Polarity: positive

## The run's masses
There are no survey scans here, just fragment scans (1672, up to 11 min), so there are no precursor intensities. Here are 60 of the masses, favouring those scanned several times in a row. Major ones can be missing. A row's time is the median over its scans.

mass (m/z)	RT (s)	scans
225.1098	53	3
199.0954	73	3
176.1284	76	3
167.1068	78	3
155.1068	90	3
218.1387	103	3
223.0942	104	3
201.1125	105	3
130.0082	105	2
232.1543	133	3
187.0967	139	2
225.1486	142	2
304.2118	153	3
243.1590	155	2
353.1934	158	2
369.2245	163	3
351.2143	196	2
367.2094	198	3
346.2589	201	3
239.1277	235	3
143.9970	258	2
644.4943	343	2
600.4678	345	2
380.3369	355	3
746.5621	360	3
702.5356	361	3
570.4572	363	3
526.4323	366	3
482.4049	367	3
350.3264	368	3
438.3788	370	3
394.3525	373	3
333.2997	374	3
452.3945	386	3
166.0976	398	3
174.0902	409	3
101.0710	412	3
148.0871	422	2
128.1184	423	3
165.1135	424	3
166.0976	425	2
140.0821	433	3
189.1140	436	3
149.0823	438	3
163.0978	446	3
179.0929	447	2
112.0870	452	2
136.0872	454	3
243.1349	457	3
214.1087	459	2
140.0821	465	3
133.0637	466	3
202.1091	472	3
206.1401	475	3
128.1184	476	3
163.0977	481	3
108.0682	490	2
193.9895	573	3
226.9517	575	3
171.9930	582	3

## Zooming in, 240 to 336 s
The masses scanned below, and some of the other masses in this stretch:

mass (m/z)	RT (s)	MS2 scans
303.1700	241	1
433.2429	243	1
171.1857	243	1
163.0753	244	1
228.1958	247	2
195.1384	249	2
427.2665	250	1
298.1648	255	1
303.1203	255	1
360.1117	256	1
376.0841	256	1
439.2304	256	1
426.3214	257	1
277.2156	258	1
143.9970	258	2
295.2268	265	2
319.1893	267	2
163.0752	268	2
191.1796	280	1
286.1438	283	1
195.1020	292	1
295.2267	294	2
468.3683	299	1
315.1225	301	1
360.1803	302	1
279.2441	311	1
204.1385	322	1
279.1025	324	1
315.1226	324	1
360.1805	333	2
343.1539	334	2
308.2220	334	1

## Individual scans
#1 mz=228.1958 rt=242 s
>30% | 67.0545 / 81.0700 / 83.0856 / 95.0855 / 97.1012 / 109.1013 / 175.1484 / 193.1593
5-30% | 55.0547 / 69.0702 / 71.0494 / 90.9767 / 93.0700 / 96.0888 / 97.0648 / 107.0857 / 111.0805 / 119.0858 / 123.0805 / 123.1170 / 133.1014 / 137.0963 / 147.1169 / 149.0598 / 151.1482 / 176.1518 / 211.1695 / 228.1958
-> Ion formula C13H26NO2+; adduct and structure open. Estimated probability 1.00. Class: Fatty Acyls.
Assigned peaks: 228.1958 C13H26NO2+ (precursor) | 211.1695 C13H23O2+ (NH3 lost) | 193.1593 C13H21O+ (H2O + NH3 lost) | 175.1484 C13H19+ (2 H2O + NH3 lost) | 151.1482 C11H19+ (C2H7NO2 lost) | 147.1169 C11H15+ | 133.1014 C10H13+ | 123.1170 C9H15+ | 123.0805 C8H11O+ | 119.0858 C9H11+ | 111.0805 C7H11O+ | 109.1013 C8H13+ | 107.0857 C8H11+ | 97.1012 C7H13+ | 97.0648 C6H9O+ | 95.0855 C7H11+ | 93.0700 C7H9+ | 83.0856 C6H11+ | 81.0700 C6H9+ | 71.0494 C4H7O+ | 69.0702 C5H9+ | 67.0545 C5H7+ | 55.0547 C4H7+

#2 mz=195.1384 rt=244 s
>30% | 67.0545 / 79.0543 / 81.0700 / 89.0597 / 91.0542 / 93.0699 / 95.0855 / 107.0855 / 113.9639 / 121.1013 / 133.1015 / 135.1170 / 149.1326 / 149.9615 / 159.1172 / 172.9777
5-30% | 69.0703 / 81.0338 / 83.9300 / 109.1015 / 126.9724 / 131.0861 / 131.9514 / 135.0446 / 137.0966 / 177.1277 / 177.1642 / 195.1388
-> Ion formula C12H19O2+; adduct and structure open. Estimated probability 1.00.
Assigned peaks: 195.1388 C12H19O2+ (precursor) | 177.1277 C12H17O+ (H2O lost) | 159.1172 C12H15+ (2 H2O lost) | 149.1326 C11H17+ (CH2O2 lost) | 137.0966 C9H13O+ (C3H6O lost) | 135.1170 C10H15+ (C2H4O2 lost) | 133.1015 C10H13+ (C2H6O2 lost) | 131.0861 C10H11+ | 121.1013 C9H13+ (C3H6O2 lost) | 109.1015 C8H13+ (C4H6O2 lost) | 107.0855 C8H11+ (C4H8O2 lost) | 95.0855 C7H11+ | 93.0699 C7H9+ | 91.0542 C7H7+ | 81.0700 C6H9+ | 81.0338 C5H5O+ | 79.0543 C6H7+ | 69.0703 C5H9+ | 67.0545 C5H7+

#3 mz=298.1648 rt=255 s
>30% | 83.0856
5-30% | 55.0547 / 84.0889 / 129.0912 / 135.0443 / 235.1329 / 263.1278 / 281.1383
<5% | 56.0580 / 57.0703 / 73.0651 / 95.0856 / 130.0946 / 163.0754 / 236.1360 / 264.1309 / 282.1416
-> Likely 3-(4-carboxy-4-methylpentoxy)-4-methylbenzoic acid, Cc1ccc(C(=O)O)cc1OCCCC(C)(C)C(=O)O (C15H20O5, [M+NH4]+). Estimated probability 0.72.
Chance of each structure for C15H20O5 [M+NH4]+: 3-(4-carboxy-4-methylpentoxy)-4-methylbenzoic acid, Cc1ccc(C(=O)O)cc1OCCCC(C)(C)C(=O)O 72% | something else 28%
Assigned peaks: 281.1383 C15H21O5+ (NH3 lost) | 263.1278 C15H19O4+ (H2O + NH3 lost) | 235.1329 C14H19O3+ (CH5NO2 lost) | 135.0443 C8H7O2+ (*c1cc(C(=O)O)ccc1C) | 129.0912 C7H13O2+ (*CCCC(C)(C)C(=O)O) | 83.0856 C6H11+ | 55.0547 C4H7+

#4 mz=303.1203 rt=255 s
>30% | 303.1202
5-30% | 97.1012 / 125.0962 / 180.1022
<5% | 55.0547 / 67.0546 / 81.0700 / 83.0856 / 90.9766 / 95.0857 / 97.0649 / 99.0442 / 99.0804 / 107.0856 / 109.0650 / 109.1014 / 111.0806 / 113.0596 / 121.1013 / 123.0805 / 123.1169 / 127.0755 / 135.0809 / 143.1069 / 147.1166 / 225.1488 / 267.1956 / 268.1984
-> Elutes with scan 3, and the two masses fit one molecule, C15H20O5, as [M+NH4]+ there and [M+Na]+ here. That would make the ion C15H20NaO5+.
Chance of each structure for C15H20O5 [M+Na]+: diethyl 2-[(3-methoxyphenyl)methyl]propanedioate, CCOC(=O)C(Cc1cccc(OC)c1)C(=O)OCC 9% | 3-(4-methoxyphenyl)-2,2-dimethylhexanedioic acid, COc1ccc(C(CCC(=O)O)C(C)(C)C(=O)O)cc1 6% | 7-(3,4-dimethoxyphenyl)-7-oxoheptanoic acid, COc1ccc(C(=O)CCCCCC(=O)O)cc1OC 4% | something else 81%
Assigned peaks: 303.1202 C15H20NaO5+ (precursor) | 147.1166 C11H15+ | 143.1069 C8H15O2+ | 135.0809 C9H11O+ | 127.0755 C7H11O2+ | 125.0962 C8H13O+ | 123.1169 C9H15+ | 123.0805 C8H11O+ | 121.1013 C9H13+ | 113.0596 C6H9O2+ | 111.0806 C7H11O+ | 109.1014 C8H13+ | 109.0650 C7H9O+ | 107.0856 C8H11+ | 99.0804 C6H11O+ | 99.0442 C5H7O2+ | 97.1012 C7H13+ | 97.0649 C6H9O+ | 95.0857 C7H11+ | 83.0856 C6H11+ | 81.0700 C6H9+ | 67.0546 C5H7+ | 55.0547 C4H7+

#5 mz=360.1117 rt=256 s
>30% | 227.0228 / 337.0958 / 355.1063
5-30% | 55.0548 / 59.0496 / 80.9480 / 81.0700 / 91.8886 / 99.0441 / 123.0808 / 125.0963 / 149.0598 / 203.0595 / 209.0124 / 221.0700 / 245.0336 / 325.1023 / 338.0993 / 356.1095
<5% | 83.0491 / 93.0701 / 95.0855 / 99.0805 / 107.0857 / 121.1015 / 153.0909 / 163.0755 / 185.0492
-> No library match. Formula: undetermined. Fragments with one fitting formula: 125.0963 C8H13O+, 123.0808 C8H11O+, 99.0441 C5H7O2+, 81.0700 C6H9+, 59.0496 C3H7O+, 55.0548 C4H7+.

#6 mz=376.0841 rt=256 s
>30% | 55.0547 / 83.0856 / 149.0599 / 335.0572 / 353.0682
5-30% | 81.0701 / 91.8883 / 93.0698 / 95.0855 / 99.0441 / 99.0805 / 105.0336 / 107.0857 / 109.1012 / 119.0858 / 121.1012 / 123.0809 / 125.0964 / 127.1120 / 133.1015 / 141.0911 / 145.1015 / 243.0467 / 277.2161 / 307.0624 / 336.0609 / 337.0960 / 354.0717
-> Tentative composition C17H15N5NaO2S+.

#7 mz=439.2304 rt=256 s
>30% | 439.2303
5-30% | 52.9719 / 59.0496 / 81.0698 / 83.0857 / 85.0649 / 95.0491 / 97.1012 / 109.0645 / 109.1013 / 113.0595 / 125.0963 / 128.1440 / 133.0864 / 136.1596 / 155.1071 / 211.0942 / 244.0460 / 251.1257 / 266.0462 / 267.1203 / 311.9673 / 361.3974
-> Tentative composition C21H36NaO8+. Estimated probability 0.79.
Assigned peaks: 439.2303 C21H36NaO8+ (precursor) | 267.1203 C12H20NaO5+ | 251.1257 C12H20NaO4+ | 211.0942 C9H16NaO4+ | 155.1071 C9H15O2+ | 133.0864 C6H13O3+ | 125.0963 C8H13O+ | 113.0595 C6H9O2+ | 109.1013 C8H13+ | 109.0645 C7H9O+ | 97.1012 C7H13+ | 95.0491 C6H7O+ | 85.0649 C5H9O+ | 83.0857 C6H11+ | 81.0698 C6H9+ | 59.0496 C3H7O+

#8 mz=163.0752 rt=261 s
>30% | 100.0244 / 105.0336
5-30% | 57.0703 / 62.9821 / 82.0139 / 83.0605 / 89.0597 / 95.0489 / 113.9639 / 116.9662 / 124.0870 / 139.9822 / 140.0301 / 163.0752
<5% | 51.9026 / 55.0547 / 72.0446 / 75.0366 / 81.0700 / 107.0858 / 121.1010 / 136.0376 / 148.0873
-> Ion formula C10H11O2+; adduct and structure open. Estimated probability 0.98.
Assigned peaks: 163.0752 C10H11O2+ (precursor) | 107.0858 C8H11+ (C2O2 lost) | 105.0336 C7H5O+ (C3H6O lost) | 95.0489 C6H7O+ (C4H4O lost) | 81.0700 C6H9+ (C4H2O2 lost) | 55.0547 C4H7+

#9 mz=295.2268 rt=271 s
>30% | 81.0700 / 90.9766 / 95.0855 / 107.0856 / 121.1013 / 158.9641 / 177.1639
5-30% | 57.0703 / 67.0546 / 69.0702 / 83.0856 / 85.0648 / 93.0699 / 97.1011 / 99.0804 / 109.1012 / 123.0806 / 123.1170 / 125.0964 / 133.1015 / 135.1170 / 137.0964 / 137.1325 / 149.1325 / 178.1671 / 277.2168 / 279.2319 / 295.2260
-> Likely formula C18H30O3 ([M+H]+, ion C18H31O3+). Estimated probability 0.90.
Assigned peaks: 295.2260 C18H31O3+ (precursor) | 277.2168 C18H29O2+ (H2O lost) | 177.1639 C13H21+ | 149.1325 C11H17+ | 137.1325 C10H17+ | 137.0964 C9H13O+ | 135.1170 C10H15+ | 133.1015 C10H13+ | 125.0964 C8H13O+ | 123.1170 C9H15+ | 123.0806 C8H11O+ | 121.1013 C9H13+ | 109.1012 C8H13+ | 107.0856 C8H11+ | 99.0804 C6H11O+ | 97.1011 C7H13+ | 95.0855 C7H11+ | 93.0699 C7H9+ | 85.0648 C5H9O+ | 83.0856 C6H11+ | 81.0700 C6H9+ | 69.0702 C5H9+ | 67.0546 C5H7+ | 57.0703 C4H9+

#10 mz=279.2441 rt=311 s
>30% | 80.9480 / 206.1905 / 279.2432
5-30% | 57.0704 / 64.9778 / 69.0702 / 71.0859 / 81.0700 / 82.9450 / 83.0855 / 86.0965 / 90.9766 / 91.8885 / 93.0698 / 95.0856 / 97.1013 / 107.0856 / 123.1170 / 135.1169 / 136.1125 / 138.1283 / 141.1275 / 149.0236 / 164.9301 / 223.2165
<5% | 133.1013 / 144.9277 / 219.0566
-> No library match. Formula: undetermined. Fragments with one fitting formula: 141.1275 C9H17O+, 138.1283 C9H16N+, 136.1125 C9H14N+, 135.1169 C10H15+, 133.1013 C10H13+, 123.1170 C9H15+, 107.0856 C8H11+, 97.1013 C7H13+, 95.0856 C7H11+, 93.0698 C7H9+, 86.0965 C5H12N+, 83.0855 C6H11+, 81.0700 C6H9+, 71.0859 C5H11+, 69.0702 C5H9+, 57.0704 C4H9+. Often a marker: 86.0965 (leucine or isoleucine immonium); isomers are possible.

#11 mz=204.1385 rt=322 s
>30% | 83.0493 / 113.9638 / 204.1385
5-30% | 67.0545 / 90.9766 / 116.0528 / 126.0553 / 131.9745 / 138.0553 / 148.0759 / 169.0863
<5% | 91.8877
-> Tentative composition C13H18NO+.

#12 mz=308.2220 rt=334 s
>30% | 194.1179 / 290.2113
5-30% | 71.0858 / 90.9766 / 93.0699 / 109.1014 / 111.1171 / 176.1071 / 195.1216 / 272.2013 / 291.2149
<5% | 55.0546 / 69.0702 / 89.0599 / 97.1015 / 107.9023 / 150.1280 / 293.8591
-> Ion formula C18H30NO3+; adduct and structure open. Estimated probability 1.00.
Assigned peaks: 290.2113 C18H28NO2+ (H2O lost) | 272.2013 C18H26NO+ (2 H2O lost) | 194.1179 C11H16NO2+ | 176.1071 C11H14NO+ | 150.1280 C10H16N+ | 111.1171 C8H15+ | 109.1014 C8H13+ | 97.1015 C7H13+ | 93.0699 C7H9+ | 71.0858 C5H11+

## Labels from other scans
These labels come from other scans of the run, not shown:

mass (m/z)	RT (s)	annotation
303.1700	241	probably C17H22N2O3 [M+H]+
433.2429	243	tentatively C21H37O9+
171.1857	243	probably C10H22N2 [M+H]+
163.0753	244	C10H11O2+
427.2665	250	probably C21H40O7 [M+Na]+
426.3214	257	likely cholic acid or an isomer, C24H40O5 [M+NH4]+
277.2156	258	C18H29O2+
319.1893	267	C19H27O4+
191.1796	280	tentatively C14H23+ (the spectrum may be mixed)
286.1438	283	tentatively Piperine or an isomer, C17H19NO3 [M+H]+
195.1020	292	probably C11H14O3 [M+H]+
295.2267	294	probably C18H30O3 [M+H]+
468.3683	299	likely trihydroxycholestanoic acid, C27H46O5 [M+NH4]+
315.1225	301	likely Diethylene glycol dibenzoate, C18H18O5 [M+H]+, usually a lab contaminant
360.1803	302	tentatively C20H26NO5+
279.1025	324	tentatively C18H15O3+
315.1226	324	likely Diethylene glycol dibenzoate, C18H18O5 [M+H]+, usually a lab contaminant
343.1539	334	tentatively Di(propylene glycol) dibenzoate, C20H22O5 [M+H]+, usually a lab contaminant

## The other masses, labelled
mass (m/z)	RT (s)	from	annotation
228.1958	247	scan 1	C13H26NO2+
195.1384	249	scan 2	C12H19O2+
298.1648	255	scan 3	likely 3-(4-carboxy-4-methylpentoxy)-4-methylbenzoic acid, C15H20O5 [M+NH4]+
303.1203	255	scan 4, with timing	probably [M+Na]+ of the molecule that gives 298.1648 (C15H20O5)
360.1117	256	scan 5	not assigned
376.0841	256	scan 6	tentatively C17H15N5NaO2S+
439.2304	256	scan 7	tentatively C21H36NaO8+
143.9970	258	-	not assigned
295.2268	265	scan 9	probably C18H30O3 [M+H]+
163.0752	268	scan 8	C10H11O2+
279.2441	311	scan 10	not assigned
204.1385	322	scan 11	tentatively C13H18NO+
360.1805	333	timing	probably [M+NH4]+ of the molecule that gives 343.1539 (tentatively Di(propylene glycol) dibenzoate), usually a lab contaminant
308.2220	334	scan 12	C18H30NO3+

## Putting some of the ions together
- At 255 s, 2 masses probably come from one molecule, likely 3-(4-carboxy-4-methylpentoxy)-4-methylbenzoic acid (C15H20O5): 298.1648 [M+NH4]+ and 303.1203 [M+Na]+.
- At 334 s, 2 masses probably come from one molecule, tentatively Di(propylene glycol) dibenzoate (C20H22O5), usually a lab contaminant: 343.1539 [M+H]+ and 360.1805 [M+NH4]+.